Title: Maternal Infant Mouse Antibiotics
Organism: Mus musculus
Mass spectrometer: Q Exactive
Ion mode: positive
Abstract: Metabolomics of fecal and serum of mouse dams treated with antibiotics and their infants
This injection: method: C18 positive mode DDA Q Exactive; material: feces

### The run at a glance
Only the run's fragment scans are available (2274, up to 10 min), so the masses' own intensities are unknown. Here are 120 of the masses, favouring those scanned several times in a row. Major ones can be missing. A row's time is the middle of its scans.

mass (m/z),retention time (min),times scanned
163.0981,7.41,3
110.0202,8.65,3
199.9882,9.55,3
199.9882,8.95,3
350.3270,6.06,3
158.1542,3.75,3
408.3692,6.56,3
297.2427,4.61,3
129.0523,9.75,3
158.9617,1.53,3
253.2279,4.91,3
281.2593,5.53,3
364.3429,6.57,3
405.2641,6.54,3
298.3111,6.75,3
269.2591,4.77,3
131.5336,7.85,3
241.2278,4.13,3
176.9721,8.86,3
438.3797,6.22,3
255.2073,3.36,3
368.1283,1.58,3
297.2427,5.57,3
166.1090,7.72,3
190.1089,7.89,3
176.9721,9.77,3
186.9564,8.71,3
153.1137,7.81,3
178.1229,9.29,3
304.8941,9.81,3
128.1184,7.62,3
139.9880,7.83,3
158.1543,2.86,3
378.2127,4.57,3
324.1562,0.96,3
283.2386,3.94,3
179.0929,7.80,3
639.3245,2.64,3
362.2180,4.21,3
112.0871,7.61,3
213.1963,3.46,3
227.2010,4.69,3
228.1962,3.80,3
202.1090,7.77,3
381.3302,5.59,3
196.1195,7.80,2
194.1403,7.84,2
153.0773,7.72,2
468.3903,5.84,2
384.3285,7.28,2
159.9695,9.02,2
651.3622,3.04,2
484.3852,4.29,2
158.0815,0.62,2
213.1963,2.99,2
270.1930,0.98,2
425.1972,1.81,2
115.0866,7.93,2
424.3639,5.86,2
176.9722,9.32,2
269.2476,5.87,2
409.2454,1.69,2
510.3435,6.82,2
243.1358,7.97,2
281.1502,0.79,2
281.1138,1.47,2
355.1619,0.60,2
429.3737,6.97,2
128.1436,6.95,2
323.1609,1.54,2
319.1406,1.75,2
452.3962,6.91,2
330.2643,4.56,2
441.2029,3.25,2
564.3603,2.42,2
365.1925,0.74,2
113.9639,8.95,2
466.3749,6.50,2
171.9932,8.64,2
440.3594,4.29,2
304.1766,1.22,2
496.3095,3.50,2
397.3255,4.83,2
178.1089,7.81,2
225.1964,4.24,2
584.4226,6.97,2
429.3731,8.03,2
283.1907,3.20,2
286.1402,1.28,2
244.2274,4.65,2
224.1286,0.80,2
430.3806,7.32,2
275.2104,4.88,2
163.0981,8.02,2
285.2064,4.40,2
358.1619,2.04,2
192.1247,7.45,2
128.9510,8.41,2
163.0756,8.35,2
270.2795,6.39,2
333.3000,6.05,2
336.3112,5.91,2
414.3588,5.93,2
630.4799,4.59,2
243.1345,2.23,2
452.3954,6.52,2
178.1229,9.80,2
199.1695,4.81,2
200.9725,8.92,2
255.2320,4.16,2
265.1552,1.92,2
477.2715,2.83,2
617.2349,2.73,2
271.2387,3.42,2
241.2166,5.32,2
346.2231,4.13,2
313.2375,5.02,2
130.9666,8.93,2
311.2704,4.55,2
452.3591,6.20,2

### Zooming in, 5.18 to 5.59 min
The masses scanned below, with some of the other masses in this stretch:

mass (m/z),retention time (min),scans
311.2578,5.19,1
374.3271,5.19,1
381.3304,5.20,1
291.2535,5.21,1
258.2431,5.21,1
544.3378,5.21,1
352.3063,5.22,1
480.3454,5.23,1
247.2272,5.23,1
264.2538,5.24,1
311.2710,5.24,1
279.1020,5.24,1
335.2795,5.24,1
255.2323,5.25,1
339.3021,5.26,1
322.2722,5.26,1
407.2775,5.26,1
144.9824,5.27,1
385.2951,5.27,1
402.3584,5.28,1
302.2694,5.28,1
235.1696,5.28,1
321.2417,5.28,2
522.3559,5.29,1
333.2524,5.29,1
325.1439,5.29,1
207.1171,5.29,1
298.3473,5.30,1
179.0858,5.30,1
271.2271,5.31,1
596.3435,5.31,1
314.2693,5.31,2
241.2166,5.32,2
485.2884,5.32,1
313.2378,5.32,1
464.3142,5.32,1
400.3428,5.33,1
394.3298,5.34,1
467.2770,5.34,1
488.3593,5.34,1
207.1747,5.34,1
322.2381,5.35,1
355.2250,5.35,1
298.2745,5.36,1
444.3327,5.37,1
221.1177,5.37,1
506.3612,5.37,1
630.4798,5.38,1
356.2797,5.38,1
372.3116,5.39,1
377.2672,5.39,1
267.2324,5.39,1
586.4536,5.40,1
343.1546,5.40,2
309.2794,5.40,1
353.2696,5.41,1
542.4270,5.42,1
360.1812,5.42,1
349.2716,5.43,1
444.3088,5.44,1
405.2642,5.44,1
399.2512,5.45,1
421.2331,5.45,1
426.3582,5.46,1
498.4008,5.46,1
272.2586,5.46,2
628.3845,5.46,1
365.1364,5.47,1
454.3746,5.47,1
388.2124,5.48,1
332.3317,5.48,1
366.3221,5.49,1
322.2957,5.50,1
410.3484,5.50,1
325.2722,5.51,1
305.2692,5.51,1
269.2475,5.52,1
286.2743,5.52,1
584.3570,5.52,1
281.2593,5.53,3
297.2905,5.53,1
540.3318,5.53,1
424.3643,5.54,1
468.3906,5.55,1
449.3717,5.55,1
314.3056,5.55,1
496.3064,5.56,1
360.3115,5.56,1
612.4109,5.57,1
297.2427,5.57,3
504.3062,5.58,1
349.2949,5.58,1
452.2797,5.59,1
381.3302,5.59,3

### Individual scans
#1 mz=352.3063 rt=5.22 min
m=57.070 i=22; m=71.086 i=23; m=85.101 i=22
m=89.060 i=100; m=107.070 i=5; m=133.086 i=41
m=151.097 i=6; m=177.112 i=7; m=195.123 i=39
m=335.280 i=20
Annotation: Tentatively 2-[2-[2-(2-decoxyethoxy)ethoxy]ethoxy]ethanol, CCCCCCCCCCOCCOCCOCCOCCO or a related isomer (C18H38O5, [M+NH4]+). Likely class: Organooxygen compounds.
Peaks:
- m/z 335.280 C18H39O5+ (loss of NH3)
- m/z 195.123 C8H19O5+ (loss of C10H23N)
- m/z 151.097 C6H15O4+
- m/z 107.070 C4H11O3+
- m/z 85.101 C6H13+
- m/z 71.086 C5H11+
- m/z 57.070 C4H9+

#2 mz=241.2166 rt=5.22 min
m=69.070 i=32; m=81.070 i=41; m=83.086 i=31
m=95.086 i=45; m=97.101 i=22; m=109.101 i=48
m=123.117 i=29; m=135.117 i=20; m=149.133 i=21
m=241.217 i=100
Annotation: Composition C15H29O2+; not identified further.
Peaks:
- m/z 241.217 C15H29O2+ (precursor)
- m/z 123.117 C9H15+ (loss of C6H14O2)
- m/z 109.101 C8H13+ (loss of C7H16O2)
- m/z 97.101 C7H13+ (loss of C8H16O2)
- m/z 95.086 C7H11+ (loss of C8H18O2)
- m/z 83.086 C6H11+ (loss of C9H18O2)
- m/z 81.070 C6H9+ (loss of C9H20O2)
- m/z 69.070 C5H9+ (loss of C10H20O2)

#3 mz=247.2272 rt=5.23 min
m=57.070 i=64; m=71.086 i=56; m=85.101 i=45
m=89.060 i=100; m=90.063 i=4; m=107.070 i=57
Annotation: Composition C14H31O3+; not identified further. Likely class: Organooxygen compounds.
Peaks:
- m/z 107.070 C4H11O3+ (loss of C10H20)
- m/z 85.101 C6H13+ (loss of C8H18O3)
- m/z 71.086 C5H11+ (loss of C9H20O3)
- m/z 57.070 C4H9+ (loss of C10H22O3)

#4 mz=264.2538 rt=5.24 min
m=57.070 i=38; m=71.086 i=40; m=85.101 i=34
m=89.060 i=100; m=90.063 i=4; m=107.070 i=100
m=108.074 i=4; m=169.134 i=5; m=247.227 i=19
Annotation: C14H34NO3+; most likely C14H30O3 as [M+NH4]+. No structure assigned.
Peaks:
- m/z 247.227 C14H31O3+ (loss of NH3)
- m/z 107.070 C4H11O3+ (loss of C10H23N)
- m/z 85.101 C6H13+
- m/z 71.086 C5H11+
- m/z 57.070 C4H9+
Chance of each structure for C14H30O3 [M+NH4]+:
- 0.24 2-(2-decoxyethoxy)ethanol, CCCCCCCCCCOCCOCCO
- 0.08 2-[2-(8-methylnonoxy)ethoxy]ethanol, CC(C)CCCCCCCOCCOCCO
- 0.04 2-[2-(7-methylnonoxy)ethoxy]ethanol, CCC(C)CCCCCCOCCOCCO
- 0.64 none of these

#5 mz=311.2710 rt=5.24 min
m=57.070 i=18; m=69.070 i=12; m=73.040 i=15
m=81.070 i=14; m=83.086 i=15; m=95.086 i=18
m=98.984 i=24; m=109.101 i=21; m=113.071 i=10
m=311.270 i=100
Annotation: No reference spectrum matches. No confident formula. By mass alone: 113.071 C5H9N2O+, 109.101 C8H13+, 95.086 C7H11+, 83.086 C6H11+, 81.070 C6H9+, 73.040 C2H5N2O+, 69.070 C5H9+, 57.070 C4H9+.

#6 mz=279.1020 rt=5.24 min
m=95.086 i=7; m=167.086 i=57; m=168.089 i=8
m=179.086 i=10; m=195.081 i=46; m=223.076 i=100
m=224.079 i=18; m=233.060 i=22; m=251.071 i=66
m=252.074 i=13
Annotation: C18H15O3+; most likely C18H14O3 as [M+H]+. No structure assigned.
Peaks:
- m/z 251.071 C16H11O3+ (loss of C2H4)
- m/z 233.060 C16H9O2+ (loss of C2H6O)
- m/z 223.076 C15H11O2+ (loss of C3H4O)
- m/z 195.081 C14H11O+ (loss of C4H4O2)
- m/z 179.086 C14H11+ (loss of C4H4O3)
- m/z 167.086 C13H11+ (loss of C5H4O3)
Chance of each structure for C18H14O3 [M+H]+:
- 0.34 2-ethoxy-3-phenylnaphthalene-1,4-dione, CCOC1=C(c2ccccc2)C(=O)c2ccccc2C1=O
- 0.12 2-ethoxy-6-phenylnaphthalene-1,4-dione, CCOC1=CC(=O)c2cc(-c3ccccc3)ccc2C1=O
- 0.05 2-(4-ethoxyphenyl)naphthalene-1,4-dione, CCOc1ccc(C2=CC(=O)c3ccccc3C2=O)cc1
- 0.03 2-ethoxy-5-phenylnaphthalene-1,4-dione, CCOC1=CC(=O)c2c(cccc2-c2ccccc2)C1=O
- 0.46 none of these

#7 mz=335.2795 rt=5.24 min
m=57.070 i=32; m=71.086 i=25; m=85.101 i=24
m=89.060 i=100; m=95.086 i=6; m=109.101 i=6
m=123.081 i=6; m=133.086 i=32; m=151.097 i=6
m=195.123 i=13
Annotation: Elutes with scan 1, and together they fit one molecule, C18H38O5, as [M+NH4]+ there and [M+H]+ here. So this ion is probably C18H39O5+.
Peaks:
- m/z 195.123 C8H19O5+ (loss of C10H20)
- m/z 151.097 C6H15O4+ (loss of C12H24O)
- m/z 123.081 C8H11O+
- m/z 109.101 C8H13+
- m/z 95.086 C7H11+
- m/z 85.101 C6H13+
- m/z 71.086 C5H11+
- m/z 57.070 C4H9+
Chance of each structure for C18H38O5 [M+H]+:
- 0.41 2-[2-[2-(2-decoxyethoxy)ethoxy]ethoxy]ethanol, CCCCCCCCCCOCCOCCOCCOCCO
- 0.59 none of these

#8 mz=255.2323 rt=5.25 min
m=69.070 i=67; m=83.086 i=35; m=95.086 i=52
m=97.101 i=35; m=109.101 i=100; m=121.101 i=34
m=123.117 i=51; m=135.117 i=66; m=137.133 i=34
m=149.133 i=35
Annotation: Composition C16H31O2+; not identified further.
Peaks:
- m/z 137.133 C10H17+ (loss of C6H14O2)
- m/z 135.117 C10H15+
- m/z 123.117 C9H15+ (loss of C7H16O2)
- m/z 121.101 C9H13+
- m/z 109.101 C8H13+ (loss of C8H18O2)
- m/z 97.101 C7H13+ (loss of C9H18O2)
- m/z 95.086 C7H11+ (loss of C9H20O2)
- m/z 83.086 C6H11+ (loss of C10H20O2)
- m/z 69.070 C5H9+ (loss of C11H22O2)

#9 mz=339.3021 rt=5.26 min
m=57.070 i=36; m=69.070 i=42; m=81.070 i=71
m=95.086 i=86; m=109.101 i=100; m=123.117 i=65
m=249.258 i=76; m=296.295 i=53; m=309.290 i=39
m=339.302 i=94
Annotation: Best ion formula, uncertain: C20H39N2O2+.
Peaks:
- m/z 339.302 C20H39N2O2+ (precursor)
- m/z 309.290 C19H37N2O+ (loss of CH2O)
- m/z 296.295 C19H38NO+ (loss of HNCO)
- m/z 249.258 C18H33+ (loss of C2H6N2O2)
- m/z 123.117 C9H15+
- m/z 109.101 C8H13+
- m/z 95.086 C7H11+
- m/z 81.070 C6H9+
- m/z 69.070 C5H9+
- m/z 57.070 C4H9+

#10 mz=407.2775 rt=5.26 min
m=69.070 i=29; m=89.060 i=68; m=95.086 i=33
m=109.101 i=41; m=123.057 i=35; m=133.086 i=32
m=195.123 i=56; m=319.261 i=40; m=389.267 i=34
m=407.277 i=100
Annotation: C22H40NaO5+; most likely C22H40O5 as [M+Na]+. No structure assigned. This ion alone may not settle the call.
Peaks:
- m/z 407.277 C22H40NaO5+ (precursor)
- m/z 389.267 C22H38NaO4+ (loss of H2O)
- m/z 319.261 C19H36NaO2+ (loss of C3H4O3)
- m/z 195.123 C8H19O5+
- m/z 109.101 C8H13+
- m/z 95.086 C7H11+
- m/z 69.070 C5H9+

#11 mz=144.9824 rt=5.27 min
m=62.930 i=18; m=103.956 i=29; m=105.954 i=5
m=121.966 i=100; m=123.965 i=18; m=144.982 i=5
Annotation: Likely inorganic or metal-containing ion.

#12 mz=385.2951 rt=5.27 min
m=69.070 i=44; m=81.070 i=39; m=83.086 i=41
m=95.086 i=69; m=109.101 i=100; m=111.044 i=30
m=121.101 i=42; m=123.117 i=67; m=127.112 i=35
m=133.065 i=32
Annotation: Appears at about the same time as scan 10, and the two masses fit one molecule, C22H40O5, as [M+Na]+ there and [M+H]+ here. That would make the ion C22H41O5+.
Peaks:
- m/z 123.117 C9H15+
- m/z 121.101 C9H13+
- m/z 109.101 C8H13+
- m/z 95.086 C7H11+
- m/z 83.086 C6H11+
- m/z 81.070 C6H9+
- m/z 69.070 C5H9+

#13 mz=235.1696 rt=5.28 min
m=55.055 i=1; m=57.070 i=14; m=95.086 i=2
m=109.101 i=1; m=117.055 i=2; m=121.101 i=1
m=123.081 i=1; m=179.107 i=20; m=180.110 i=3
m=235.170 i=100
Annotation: Likely 3,5-Ditert-butyl-4-hydroxybenzaldehyde, CC(C)(C)c1cc(C=O)cc(C(C)(C)C)c1O (C15H22O2, [M+H]+).
Peaks:
- m/z 235.170 C15H23O2+ (precursor)
- m/z 179.107 C11H15O2+ (loss of C4H8)
- m/z 123.081 C8H11O+ (loss of C7H12O)
- m/z 121.101 C9H13+ (loss of C6H10O2)
- m/z 109.101 C8H13+ (loss of C7H10O2)
- m/z 95.086 C7H11+ (loss of C8H12O2)
- m/z 57.070 C4H9+ (loss of C11H14O2)
- m/z 55.055 C4H7+ (loss of C11H16O2)
Chance of each structure for C15H22O2 [M+H]+:
- 0.83 3,5-Ditert-butyl-4-hydroxybenzaldehyde, CC(C)(C)c1cc(C=O)cc(C(C)(C)C)c1O
- 0.06 3,5-Di-tert-butylsalicylaldehyde, CC(C)(C)c1cc(C=O)c(O)c(C(C)(C)C)c1
- 0.11 none of these

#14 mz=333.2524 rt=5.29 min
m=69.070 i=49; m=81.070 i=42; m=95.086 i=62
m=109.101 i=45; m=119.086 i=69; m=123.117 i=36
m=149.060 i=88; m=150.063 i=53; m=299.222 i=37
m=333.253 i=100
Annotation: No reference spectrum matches. No confident formula. By mass alone: 123.117 C9H15+, 119.086 C9H11+, 109.101 C8H13+, 95.086 C7H11+, 81.070 C6H9+, 69.070 C5H9+.

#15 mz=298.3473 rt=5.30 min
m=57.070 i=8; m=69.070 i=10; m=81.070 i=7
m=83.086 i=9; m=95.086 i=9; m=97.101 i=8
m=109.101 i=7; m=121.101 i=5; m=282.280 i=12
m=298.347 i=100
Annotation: Best ion formula, uncertain: C20H44N+.

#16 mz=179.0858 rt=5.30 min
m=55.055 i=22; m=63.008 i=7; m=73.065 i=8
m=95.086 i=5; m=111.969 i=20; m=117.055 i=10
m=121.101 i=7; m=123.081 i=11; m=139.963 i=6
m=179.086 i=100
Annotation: Composition C14H11+; not identified further. Possibly formed in the source.

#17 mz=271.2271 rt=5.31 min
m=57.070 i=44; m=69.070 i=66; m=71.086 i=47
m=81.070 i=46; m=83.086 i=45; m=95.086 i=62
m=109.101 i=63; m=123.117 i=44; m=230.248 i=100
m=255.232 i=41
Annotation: Composition C16H31O3+; not identified further.
Peaks:
- m/z 123.117 C9H15+ (loss of C7H16O3)
- m/z 109.101 C8H13+ (loss of C8H18O3)
- m/z 95.086 C7H11+ (loss of C9H20O3)
- m/z 83.086 C6H11+ (loss of C10H20O3)
- m/z 81.070 C6H9+ (loss of C10H22O3)
- m/z 71.086 C5H11+
- m/z 69.070 C5H9+
- m/z 57.070 C4H9+
Chance of each structure for C16H30O3 [M+H]+:
- 0.24 9-Oxohexadecanoic acid, CCCCCCCC(=O)CCCCCCCC(=O)O
- 0.05 10-keto palmitic acid, CCCCCCC(=O)CCCCCCCCC(=O)O
- 0.71 none of these

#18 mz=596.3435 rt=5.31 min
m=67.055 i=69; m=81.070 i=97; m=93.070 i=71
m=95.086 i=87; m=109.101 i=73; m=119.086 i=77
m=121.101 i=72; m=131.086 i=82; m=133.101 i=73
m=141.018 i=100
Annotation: C31H50NO10+; most likely C31H46O10 as [M+NH4]+. No structure assigned. This scan alone may not settle the call.
Peaks:
- m/z 141.018 C6H5O4+
- m/z 133.101 C10H13+
- m/z 131.086 C10H11+
- m/z 121.101 C9H13+
- m/z 119.086 C9H11+
- m/z 109.101 C8H13+
- m/z 95.086 C7H11+
- m/z 93.070 C7H9+
- m/z 81.070 C6H9+
- m/z 67.055 C5H7+

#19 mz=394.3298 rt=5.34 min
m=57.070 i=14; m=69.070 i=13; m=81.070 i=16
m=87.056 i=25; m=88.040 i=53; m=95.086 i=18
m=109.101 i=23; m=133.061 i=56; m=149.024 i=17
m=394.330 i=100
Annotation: Best ion formula, uncertain: C22H45NNaO3+. This ion alone may not settle the call.
Peaks:
- m/z 394.330 C22H45NNaO3+ (precursor)
- m/z 109.101 C8H13+
- m/z 95.086 C7H11+
- m/z 88.040 C3H6NO2+
- m/z 81.070 C6H9+
- m/z 69.070 C5H9+
- m/z 57.070 C4H9+

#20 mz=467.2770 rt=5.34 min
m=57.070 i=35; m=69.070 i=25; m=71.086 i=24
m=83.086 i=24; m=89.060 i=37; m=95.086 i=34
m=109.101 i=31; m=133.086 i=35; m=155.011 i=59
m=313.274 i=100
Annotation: Best ion formula, uncertain: C22H44O8P+.
Peaks:
- m/z 313.274 C19H37O3+ (loss of C3H7O5P)
- m/z 155.011 C3H8O5P+
- m/z 133.086 C6H13O3+
- m/z 109.101 C8H13+
- m/z 95.086 C7H11+
- m/z 89.060 C4H9O2+
- m/z 83.086 C6H11+
- m/z 71.086 C5H11+
- m/z 69.070 C5H9+
- m/z 57.070 C4H9+

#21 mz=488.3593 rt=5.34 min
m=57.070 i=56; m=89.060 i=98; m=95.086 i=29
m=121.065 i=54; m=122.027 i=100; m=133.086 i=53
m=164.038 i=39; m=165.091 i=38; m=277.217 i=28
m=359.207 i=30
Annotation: Composition C26H50NO7+; not identified further. This scan alone may not settle the call.
Peaks:
- m/z 359.207 C18H31O7+ (loss of C8H19N)
- m/z 165.091 C10H13O2+
- m/z 121.065 C8H9O+
- m/z 95.086 C7H11+
- m/z 57.070 C4H9+

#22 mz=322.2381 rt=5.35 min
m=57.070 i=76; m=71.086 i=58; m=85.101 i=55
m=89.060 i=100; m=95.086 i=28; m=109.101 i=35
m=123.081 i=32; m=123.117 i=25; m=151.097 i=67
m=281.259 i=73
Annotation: C19H32NO3+; most likely C19H28O3 as [M+NH4]+. No structure assigned.
Peaks:
- m/z 123.117 C9H15+ (loss of C10H17NO3)
- m/z 123.081 C8H11O+ (loss of C11H21NO2)
- m/z 109.101 C8H13+
- m/z 95.086 C7H11+
- m/z 85.101 C6H13+
- m/z 71.086 C5H11+
- m/z 57.070 C4H9+

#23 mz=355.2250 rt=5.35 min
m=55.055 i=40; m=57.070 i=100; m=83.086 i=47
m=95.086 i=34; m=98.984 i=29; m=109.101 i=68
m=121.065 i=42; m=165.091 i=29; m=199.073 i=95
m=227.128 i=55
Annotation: Best ion formula, uncertain: C16H36O6P+.
Peaks:
- m/z 199.073 C6H16O5P+ (loss of C10H20O)
- m/z 165.091 C10H13O2+
- m/z 121.065 C8H9O+
- m/z 109.101 C8H13+
- m/z 98.984 H4O4P+
- m/z 95.086 C7H11+
- m/z 83.086 C6H11+
- m/z 57.070 C4H9+
- m/z 55.055 C4H7+
Chance of each structure for C16H35O6P [M+H]+:
- 0.21 CCCCOCCOP(=O)(OCCCC)OCCOCCCC (in silico)
- 0.79 none of these

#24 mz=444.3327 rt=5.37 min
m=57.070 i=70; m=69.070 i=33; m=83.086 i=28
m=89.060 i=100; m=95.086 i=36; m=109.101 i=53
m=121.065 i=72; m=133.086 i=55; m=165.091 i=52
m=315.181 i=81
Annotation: [M+NH4]+ of C24H42O6; best candidate, uncertain: CC(C)(C)CC(C)(C)c1ccc(OCCOCCOCCOCCOCCO)cc1.
Peaks:
- m/z 315.181 C16H27O6+ (loss of C8H19N)
- m/z 165.091 C10H13O2+
- m/z 121.065 C8H9O+
- m/z 109.101 C8H13+
- m/z 95.086 C7H11+
- m/z 83.086 C6H11+
- m/z 69.070 C5H9+
- m/z 57.070 C4H9+
Chance of each structure for C24H42O6 [M+NH4]+:
- 0.55 CC(C)(C)CC(C)(C)c1ccc(OCCOCCOCCOCCOCCO)cc1
- 0.45 none of these

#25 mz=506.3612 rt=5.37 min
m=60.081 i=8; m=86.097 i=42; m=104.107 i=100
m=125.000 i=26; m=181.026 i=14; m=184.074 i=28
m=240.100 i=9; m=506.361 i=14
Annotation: C26H53NO6P+; most likely C26H52NO6P as [M+H]+. No structure assigned. Likely class: Glycerophospholipids.
Peaks:
- m/z 506.361 C26H53NO6P+ (precursor)
- m/z 240.100 C8H19NO5P+
- m/z 184.074 C5H15NO4P+
- m/z 181.026 C5H10O5P+
- m/z 125.000 C2H6O4P+
- m/z 104.107 C5H14NO+
- m/z 86.097 C5H12N+
- m/z 60.081 C3H10N+

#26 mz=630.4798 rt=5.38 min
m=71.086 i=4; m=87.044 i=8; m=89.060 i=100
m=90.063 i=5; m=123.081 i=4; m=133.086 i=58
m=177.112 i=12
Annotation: Tentatively CCCCCCCCCCCOCCOCCOCCOCCOCCOCCOCCOCCOCCOCCO or a related isomer (C31H64O11, [M+NH4]+).
Peaks:
- m/z 177.112 C8H17O4+
- m/z 133.086 C6H13O3+
- m/z 123.081 C8H11O+
- m/z 89.060 C4H9O2+
- m/z 87.044 C4H7O2+
- m/z 71.086 C5H11+

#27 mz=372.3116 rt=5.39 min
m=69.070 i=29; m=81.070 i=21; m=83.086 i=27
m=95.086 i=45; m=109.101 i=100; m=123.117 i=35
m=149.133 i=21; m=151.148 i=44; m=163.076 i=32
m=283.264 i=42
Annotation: C21H42NO4+; most likely C21H38O4 as [M+NH4]+. No structure assigned.
Peaks:
- m/z 283.264 C18H35O2+ (loss of C3H7NO2)
- m/z 163.076 C10H11O2+
- m/z 151.148 C11H19+
- m/z 149.133 C11H17+
- m/z 123.117 C9H15+
- m/z 109.101 C8H13+
- m/z 95.086 C7H11+
- m/z 83.086 C6H11+
- m/z 81.070 C6H9+
- m/z 69.070 C5H9+

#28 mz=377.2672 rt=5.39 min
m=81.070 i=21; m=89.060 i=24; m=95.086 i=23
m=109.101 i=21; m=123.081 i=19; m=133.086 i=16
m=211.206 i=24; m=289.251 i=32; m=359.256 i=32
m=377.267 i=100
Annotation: Comes out with scan 27, and together they fit one molecule, C21H38O4, as [M+NH4]+ there and [M+Na]+ here. That would make the ion C21H38NaO4+.
Peaks:
- m/z 377.267 C21H38NaO4+ (precursor)
- m/z 359.256 C21H36NaO3+ (loss of H2O)
- m/z 289.251 C18H34NaO+ (loss of C3H4O3)
- m/z 211.206 C14H27O+ (loss of C7H11NaO3)
- m/z 123.081 C8H11O+
- m/z 109.101 C8H13+
- m/z 95.086 C7H11+
- m/z 81.070 C6H9+

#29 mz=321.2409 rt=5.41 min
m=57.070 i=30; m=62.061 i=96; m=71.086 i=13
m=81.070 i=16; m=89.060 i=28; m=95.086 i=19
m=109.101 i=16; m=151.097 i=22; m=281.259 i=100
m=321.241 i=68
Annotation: Best ion formula, uncertain: C18H34NaO3+. The call may need more than this one scan. Some main peaks are unassigned, so the spectrum may be mixed.

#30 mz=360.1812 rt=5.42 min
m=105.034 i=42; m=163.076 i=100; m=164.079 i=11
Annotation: [M+NH4]+ of C20H22O5; best candidate, uncertain: Di(propylene glycol) dibenzoate, CC(COCC(C)OC(=O)c1ccccc1)OC(=O)c1ccccc1. Likely class: Benzene and substituted derivatives.
Peaks:
- m/z 163.076 C10H11O2+ (loss of C10H15NO3)
- m/z 105.034 C7H5O+
Chance of each structure for C20H22O5 [M+NH4]+:
- 0.63 Di(propylene glycol) dibenzoate, CC(COCC(C)OC(=O)c1ccccc1)OC(=O)c1ccccc1
- 0.14 2-(2-benzoyloxypropoxy)propyl benzoate, CC(COC(=O)c1ccccc1)OCC(C)OC(=O)c1ccccc1
- 0.06 2-(1-benzoyloxypropan-2-yloxy)propyl benzoate, CC(COC(=O)c1ccccc1)OC(C)COC(=O)c1ccccc1
- 0.04 3-(3-benzoyloxypropoxy)propyl benzoate, O=C(OCCCOCCCOC(=O)c1ccccc1)c1ccccc1
- 0.13 none of these

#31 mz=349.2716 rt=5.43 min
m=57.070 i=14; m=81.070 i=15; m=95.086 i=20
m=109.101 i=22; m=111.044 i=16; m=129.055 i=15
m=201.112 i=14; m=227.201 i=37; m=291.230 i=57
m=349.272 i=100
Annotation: C20H38NaO3+; most likely C20H38O3 as [M+Na]+. No structure assigned. This ion alone may not settle the call.
Peaks:
- m/z 349.272 C20H38NaO3+ (precursor)
- m/z 291.230 C17H32NaO2+ (loss of C3H6O)
- m/z 227.201 C14H27O2+ (loss of C6H11NaO)
- m/z 129.055 C6H9O3+
- m/z 111.044 C6H7O2+
- m/z 109.101 C8H13+
- m/z 95.086 C7H11+
- m/z 81.070 C6H9+
- m/z 57.070 C4H9+

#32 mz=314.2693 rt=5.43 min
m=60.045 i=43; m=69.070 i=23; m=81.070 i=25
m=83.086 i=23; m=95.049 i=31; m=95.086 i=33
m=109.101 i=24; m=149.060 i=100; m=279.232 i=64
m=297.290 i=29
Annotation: Composition C18H36NO3+; not identified further.
Peaks:
- m/z 279.232 C18H31O2+ (loss of H2O + NH3)
- m/z 109.101 C8H13+
- m/z 95.086 C7H11+
- m/z 95.049 C6H7O+
- m/z 83.086 C6H11+
- m/z 81.070 C6H9+
- m/z 69.070 C5H9+

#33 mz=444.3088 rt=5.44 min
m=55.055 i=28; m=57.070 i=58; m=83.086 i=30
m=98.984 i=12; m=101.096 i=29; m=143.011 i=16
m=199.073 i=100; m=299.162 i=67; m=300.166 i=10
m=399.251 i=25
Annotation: C20H47NO7P+; most likely C20H43O7P as [M+NH4]+. No structure assigned.
Peaks:
- m/z 399.251 C18H40O7P+ (loss of C2H7N)
- m/z 299.162 C12H28O6P+ (loss of C8H19NO)
- m/z 199.073 C6H16O5P+
- m/z 143.011 C2H8O5P+
- m/z 101.096 C6H13O+
- m/z 98.984 H4O4P+
- m/z 83.086 C6H11+
- m/z 57.070 C4H9+
- m/z 55.055 C4H7+

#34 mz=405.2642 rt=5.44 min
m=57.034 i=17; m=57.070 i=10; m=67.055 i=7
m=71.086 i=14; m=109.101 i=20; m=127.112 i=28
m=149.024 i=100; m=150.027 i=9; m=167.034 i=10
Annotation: C24H37O5+; most likely C24H36O5 as [M+H]+. No structure assigned. Likely class: Benzene and substituted derivatives.
Peaks:
- m/z 167.034 C8H7O4+
- m/z 149.024 C8H5O3+
- m/z 127.112 C8H15O+
- m/z 109.101 C8H13+
- m/z 71.086 C5H11+
- m/z 67.055 C5H7+
- m/z 57.070 C4H9+
- m/z 57.034 C3H5O+

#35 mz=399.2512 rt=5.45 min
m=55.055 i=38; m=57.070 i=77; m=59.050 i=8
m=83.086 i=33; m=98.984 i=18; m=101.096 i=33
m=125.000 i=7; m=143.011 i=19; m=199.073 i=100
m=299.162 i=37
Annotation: Best structure, with high confidence: Tri(butoxyethyl)phosphate, CCCCOCCOP(=O)(OCCOCCCC)OCCOCCCC (C18H39O7P, [M+H]+). Likely class: Organic phosphoric acids and derivatives.
Peaks:
- m/z 299.162 C12H28O6P+ (loss of C6H12O)
- m/z 199.073 C6H16O5P+
- m/z 143.011 C2H8O5P+
- m/z 125.000 C2H6O4P+
- m/z 101.096 C6H13O+
- m/z 98.984 H4O4P+
- m/z 83.086 C6H11+
- m/z 59.050 C3H7O+
- m/z 57.070 C4H9+
- m/z 55.055 C4H7+
Chance of each structure for C18H39O7P [M+H]+:
- 0.97 Tri(butoxyethyl)phosphate, CCCCOCCOP(=O)(OCCOCCCC)OCCOCCCC
- 0.03 none of these

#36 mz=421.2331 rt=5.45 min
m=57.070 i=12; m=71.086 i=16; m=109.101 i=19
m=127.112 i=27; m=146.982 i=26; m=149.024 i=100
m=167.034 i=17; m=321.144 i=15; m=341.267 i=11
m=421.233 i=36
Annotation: Comes out with scan 35, and together they fit one molecule, C18H39O7P, as [M+H]+ there and [M+Na]+ here. So this ion is probably C18H39NaO7P+.
Peaks:
- m/z 421.233 C18H39NaO7P+ (precursor)
- m/z 341.267 C18H38NaO4+ (loss of HPO3)
- m/z 321.144 C12H27NaO6P+ (loss of C6H12O)
- m/z 146.982 C2H5NaO4P+
- m/z 127.112 C8H15O+
- m/z 109.101 C8H13+
- m/z 71.086 C5H11+
- m/z 57.070 C4H9+

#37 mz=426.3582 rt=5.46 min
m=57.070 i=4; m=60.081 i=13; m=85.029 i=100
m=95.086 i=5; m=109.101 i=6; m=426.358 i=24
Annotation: Composition C25H48NO4+; not identified further. Likely class: Fatty Acyls.
Peaks:
- m/z 426.358 C25H48NO4+ (precursor)
- m/z 109.101 C8H13+
- m/z 95.086 C7H11+
- m/z 85.029 C4H5O2+
- m/z 60.081 C3H10N+
- m/z 57.070 C4H9+

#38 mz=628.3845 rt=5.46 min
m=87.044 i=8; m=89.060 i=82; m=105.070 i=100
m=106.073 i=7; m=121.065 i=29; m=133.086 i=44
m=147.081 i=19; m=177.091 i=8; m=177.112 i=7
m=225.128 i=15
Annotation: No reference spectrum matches. Formula candidates: C36H54NO8+ 0.48. By mass alone: 133.086 C6H13O3+, 121.065 C8H9O+, 105.070 C8H9+, 89.060 C4H9O2+, 87.044 C4H7O2+. Often a marker: 133.086 (polyethylene glycol unit), 89.060 (polyethylene glycol unit); isomers are possible.

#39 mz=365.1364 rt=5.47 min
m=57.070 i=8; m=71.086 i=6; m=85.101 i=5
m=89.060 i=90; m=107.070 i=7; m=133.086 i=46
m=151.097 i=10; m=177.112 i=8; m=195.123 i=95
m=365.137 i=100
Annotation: Best ion formula, uncertain: C20H22NaO5+.
Peaks:
- m/z 365.137 C20H22NaO5+ (precursor)
- m/z 151.097 C6H15O4+
- m/z 107.070 C4H11O3+
- m/z 85.101 C6H13+
- m/z 71.086 C5H11+
- m/z 57.070 C4H9+

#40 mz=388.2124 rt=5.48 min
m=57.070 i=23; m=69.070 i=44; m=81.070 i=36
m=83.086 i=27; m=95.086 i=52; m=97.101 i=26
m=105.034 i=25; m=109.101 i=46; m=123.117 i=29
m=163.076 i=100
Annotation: Best ion formula, uncertain: C22H30NO5+.
Peaks:
- m/z 163.076 C10H11O2+
- m/z 123.117 C9H15+
- m/z 109.101 C8H13+
- m/z 105.034 C7H5O+
- m/z 97.101 C7H13+
- m/z 95.086 C7H11+
- m/z 83.086 C6H11+
- m/z 81.070 C6H9+
- m/z 69.070 C5H9+
- m/z 57.070 C4H9+

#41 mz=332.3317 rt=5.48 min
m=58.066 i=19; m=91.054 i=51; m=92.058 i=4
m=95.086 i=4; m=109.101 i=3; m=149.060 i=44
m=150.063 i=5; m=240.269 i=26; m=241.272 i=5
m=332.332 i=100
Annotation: Composition C23H42N+; not identified further.
Peaks:
- m/z 332.332 C23H42N+ (precursor)
- m/z 240.269 C16H34N+ (loss of C7H8)
- m/z 109.101 C8H13+
- m/z 95.086 C7H11+
- m/z 91.054 C7H7+
- m/z 58.066 C3H8N+

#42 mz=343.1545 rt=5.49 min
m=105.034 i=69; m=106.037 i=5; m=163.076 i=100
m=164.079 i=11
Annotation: [M+H]+ of C20H22O5; best candidate, uncertain: Di(propylene glycol) dibenzoate, CC(COCC(C)OC(=O)c1ccccc1)OC(=O)c1ccccc1.
Peaks:
- m/z 163.076 C10H11O2+ (loss of C10H12O3)
- m/z 105.034 C7H5O+
Chance of each structure for C20H22O5 [M+H]+:
- 0.61 Di(propylene glycol) dibenzoate, CC(COCC(C)OC(=O)c1ccccc1)OC(=O)c1ccccc1
- 0.11 2-(2-benzoyloxypropoxy)propyl benzoate, CC(COC(=O)c1ccccc1)OCC(C)OC(=O)c1ccccc1
- 0.10 3-(3-benzoyloxypropoxy)propyl benzoate, O=C(OCCCOCCCOC(=O)c1ccccc1)c1ccccc1
- 0.09 2-(1-benzoyloxypropan-2-yloxy)propyl benzoate, CC(COC(=O)c1ccccc1)OC(C)COC(=O)c1ccccc1
- 0.09 none of these

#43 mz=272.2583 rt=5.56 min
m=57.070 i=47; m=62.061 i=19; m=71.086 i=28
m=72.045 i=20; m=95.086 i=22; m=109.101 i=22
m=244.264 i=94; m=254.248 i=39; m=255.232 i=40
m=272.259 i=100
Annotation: C16H34NO2+; most likely C16H33NO2 as [M+H]+. No structure assigned.
Peaks:
- m/z 272.259 C16H34NO2+ (precursor)
- m/z 255.232 C16H31O2+ (loss of NH3)
- m/z 254.248 C16H32NO+ (loss of H2O)
- m/z 244.264 C15H34NO+ (loss of CO)
- m/z 109.101 C8H13+
- m/z 95.086 C7H11+
- m/z 72.045 C3H6NO+
- m/z 71.086 C5H11+
- m/z 62.061 C2H8NO+
- m/z 57.070 C4H9+

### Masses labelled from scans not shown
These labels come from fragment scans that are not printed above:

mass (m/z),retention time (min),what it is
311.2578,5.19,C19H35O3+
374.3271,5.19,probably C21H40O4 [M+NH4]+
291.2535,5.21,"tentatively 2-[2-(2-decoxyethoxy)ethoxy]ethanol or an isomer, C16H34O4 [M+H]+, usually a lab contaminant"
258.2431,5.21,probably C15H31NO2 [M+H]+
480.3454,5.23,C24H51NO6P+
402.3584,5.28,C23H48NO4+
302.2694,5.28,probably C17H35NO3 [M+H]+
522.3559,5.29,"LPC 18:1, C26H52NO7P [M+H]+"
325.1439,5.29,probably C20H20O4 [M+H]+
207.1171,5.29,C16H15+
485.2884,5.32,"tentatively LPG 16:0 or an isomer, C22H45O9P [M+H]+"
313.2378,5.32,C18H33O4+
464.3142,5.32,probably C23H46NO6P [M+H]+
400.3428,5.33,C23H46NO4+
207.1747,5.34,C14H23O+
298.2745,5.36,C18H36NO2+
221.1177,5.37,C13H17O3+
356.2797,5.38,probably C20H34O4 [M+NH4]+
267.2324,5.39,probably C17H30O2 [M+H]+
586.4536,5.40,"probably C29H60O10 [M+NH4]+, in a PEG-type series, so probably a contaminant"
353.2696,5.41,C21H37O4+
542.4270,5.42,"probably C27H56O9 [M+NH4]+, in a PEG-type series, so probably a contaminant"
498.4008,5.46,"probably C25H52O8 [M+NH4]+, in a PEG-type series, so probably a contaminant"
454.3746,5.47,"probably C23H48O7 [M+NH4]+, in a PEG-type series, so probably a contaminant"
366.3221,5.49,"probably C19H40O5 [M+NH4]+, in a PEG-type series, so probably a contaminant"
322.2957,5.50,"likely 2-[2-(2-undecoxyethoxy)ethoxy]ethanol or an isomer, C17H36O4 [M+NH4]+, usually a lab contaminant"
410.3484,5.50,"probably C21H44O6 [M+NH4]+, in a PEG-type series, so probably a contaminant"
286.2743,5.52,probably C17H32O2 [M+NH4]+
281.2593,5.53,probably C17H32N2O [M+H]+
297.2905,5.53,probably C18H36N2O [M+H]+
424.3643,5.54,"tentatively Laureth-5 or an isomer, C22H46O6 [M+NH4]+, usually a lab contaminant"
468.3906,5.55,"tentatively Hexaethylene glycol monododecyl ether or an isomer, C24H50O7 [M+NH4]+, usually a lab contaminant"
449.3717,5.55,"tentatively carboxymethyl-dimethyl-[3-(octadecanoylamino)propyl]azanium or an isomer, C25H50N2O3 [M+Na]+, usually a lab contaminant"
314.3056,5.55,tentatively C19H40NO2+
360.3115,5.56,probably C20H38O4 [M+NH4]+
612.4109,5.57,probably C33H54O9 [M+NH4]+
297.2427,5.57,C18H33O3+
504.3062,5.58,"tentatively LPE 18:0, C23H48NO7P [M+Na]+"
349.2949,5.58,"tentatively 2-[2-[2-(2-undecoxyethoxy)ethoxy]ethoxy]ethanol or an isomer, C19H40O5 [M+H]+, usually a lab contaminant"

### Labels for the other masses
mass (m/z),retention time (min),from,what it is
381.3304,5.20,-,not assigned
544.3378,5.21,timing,probably [M+Na]+ of the molecule that gives 522.3559 (LPC 18:1)
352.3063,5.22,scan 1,"tentatively 2-[2-[2-(2-decoxyethoxy)ethoxy]ethoxy]ethanol or an isomer, C18H38O5 [M+NH4]+, usually a lab contaminant"
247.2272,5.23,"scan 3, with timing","probably [M+H]+ of the molecule that gives 264.2538 (C14H30O3), in a PEG-type series, so probably a contaminant"
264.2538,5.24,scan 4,"probably C14H30O3 [M+NH4]+, in a PEG-type series, so probably a contaminant"
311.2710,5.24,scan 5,not assigned
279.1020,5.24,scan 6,probably C18H14O3 [M+H]+
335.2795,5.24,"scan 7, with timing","probably [M+H]+ of the molecule that gives 352.3063 (C18H38O5), usually a lab contaminant"
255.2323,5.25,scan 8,C16H31O2+
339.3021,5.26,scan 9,tentatively C20H39N2O2+
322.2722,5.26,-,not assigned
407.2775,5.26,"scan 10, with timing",probably [M+Na]+ of the molecule that gives 385.2951 (C22H40O5)
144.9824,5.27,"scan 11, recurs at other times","probably an inorganic or metal-containing ion (perhaps background, or a peak's tail)"
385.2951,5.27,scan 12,probably C22H40O5 [M+H]+
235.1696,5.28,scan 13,"likely 3,5-Ditert-butyl-4-hydroxybenzaldehyde, C15H22O2 [M+H]+, usually a lab contaminant"
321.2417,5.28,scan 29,tentatively C18H34NaO3+ (the spectrum may be mixed)
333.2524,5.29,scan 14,not assigned
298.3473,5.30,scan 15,tentatively C20H44N+
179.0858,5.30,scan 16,probably C14H11+
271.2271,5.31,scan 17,C16H31O3+
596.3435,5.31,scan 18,probably C31H46O10 [M+NH4]+
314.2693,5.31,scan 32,C18H36NO3+
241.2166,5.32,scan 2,C15H29O2+
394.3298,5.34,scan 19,tentatively C22H45NNaO3+
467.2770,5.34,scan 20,tentatively C22H44O8P+
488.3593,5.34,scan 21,probably C26H50NO7+
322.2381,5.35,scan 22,probably C19H28O3 [M+NH4]+
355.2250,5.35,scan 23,tentatively C16H36O6P+
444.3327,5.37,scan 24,"tentatively CC(C)(C)CC(C)(C)c1ccc(OCCOCCOCCOCCOCCO)cc1, C24H42O6 [M+NH4]+, usually a lab contaminant"
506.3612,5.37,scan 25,probably C26H52NO6P [M+H]+
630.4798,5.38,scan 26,"tentatively CCCCCCCCCCCOCCOCCOCCOCCOCCOCCOCCOCCOCCOCCO or an isomer, C31H64O11 [M+NH4]+, usually a lab contaminant"
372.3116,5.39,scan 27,probably C21H38O4 [M+NH4]+
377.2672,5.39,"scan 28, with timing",probably [M+Na]+ of the molecule that gives 372.3116 (C21H38O4)
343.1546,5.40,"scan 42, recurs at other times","tentatively Di(propylene glycol) dibenzoate, C20H22O5 [M+H]+, usually a lab contaminant (perhaps background, or a peak's tail)"
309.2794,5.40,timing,probably [M+H-H2O]+ of the molecule that gives 349.2716 (C20H38O3)
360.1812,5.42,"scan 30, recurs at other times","tentatively Di(propylene glycol) dibenzoate, C20H22O5 [M+NH4]+, usually a lab contaminant (perhaps background, or a peak's tail)"
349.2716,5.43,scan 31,probably C20H38O3 [M+Na]+
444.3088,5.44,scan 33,probably C20H43O7P [M+NH4]+
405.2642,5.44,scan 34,probably C24H36O5 [M+H]+
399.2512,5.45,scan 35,"Tri(butoxyethyl)phosphate, C18H39O7P [M+H]+, usually a lab contaminant"
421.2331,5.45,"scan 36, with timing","probably [M+Na]+ of the molecule that gives 399.2512 (Tri(butoxyethyl)phosphate), usually a lab contaminant"
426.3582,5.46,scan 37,C25H48NO4+
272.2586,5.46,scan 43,probably C16H33NO2 [M+H]+
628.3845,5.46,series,"probably an ethoxylated polymer, one of a series with steps of C2H4O"
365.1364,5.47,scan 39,tentatively C20H22NaO5+
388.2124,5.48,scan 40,tentatively C22H30NO5+
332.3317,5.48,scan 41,C23H42N+
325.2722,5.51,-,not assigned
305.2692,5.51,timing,"probably [M+H]+ of the molecule that gives 322.2957 (likely 2-[2-(2-undecoxyethoxy)ethoxy]ethanol or an isomer), usually a lab contaminant"
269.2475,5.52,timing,probably [M+H]+ of the molecule that gives 286.2743 (C17H32O2)
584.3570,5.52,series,"probably an ethoxylated polymer, one of a series with steps of C2H4O"
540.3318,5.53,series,"probably an ethoxylated polymer, one of a series with steps of C2H4O"
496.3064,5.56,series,"probably an ethoxylated polymer, one of a series with steps of C2H4O"
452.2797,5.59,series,"probably an ethoxylated polymer, one of a series with steps of C2H4O"
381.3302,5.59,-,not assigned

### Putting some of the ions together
- At 5.22 min, 2 masses probably come from one molecule, tentatively 2-[2-[2-(2-decoxyethoxy)ethoxy]ethoxy]ethanol or an isomer (C18H38O5), usually a lab contaminant: 352.3063 [M+NH4]+ and 335.2795 [M+H]+.
- At 5.24 min, 2 masses probably come from one molecule, C14H30O3, in a PEG-type series, so probably a contaminant: 264.2538 [M+NH4]+ and 247.2272 [M+H]+.
- At 5.27 min, 2 masses probably come from one molecule, C22H40O5: 385.2951 [M+H]+ and 407.2775 [M+Na]+.
- At 5.29 min, 2 masses probably come from one molecule, LPC 18:1 (C26H52NO7P): 522.3559 [M+H]+ and 544.3378 [M+Na]+.
- At 5.39 min, 2 masses probably come from one molecule, C21H38O4: 372.3116 [M+NH4]+ and 377.2672 [M+Na]+.
- At 5.43 min, 2 masses probably come from one molecule, C20H38O3: 349.2716 [M+Na]+ and 309.2794 [M+H-H2O]+.
- At 5.45 min, 2 masses probably come from one molecule, Tri(butoxyethyl)phosphate (C18H39O7P), usually a lab contaminant: 399.2512 [M+H]+ and 421.2331 [M+Na]+.
- At 5.50 min, 2 masses probably come from one molecule, likely 2-[2-(2-undecoxyethoxy)ethoxy]ethanol or an isomer (C17H36O4), usually a lab contaminant: 322.2957 [M+NH4]+ and 305.2692 [M+H]+.
- At 5.52 min, 2 masses probably come from one molecule, C17H32O2: 286.2743 [M+NH4]+ and 269.2475 [M+H]+.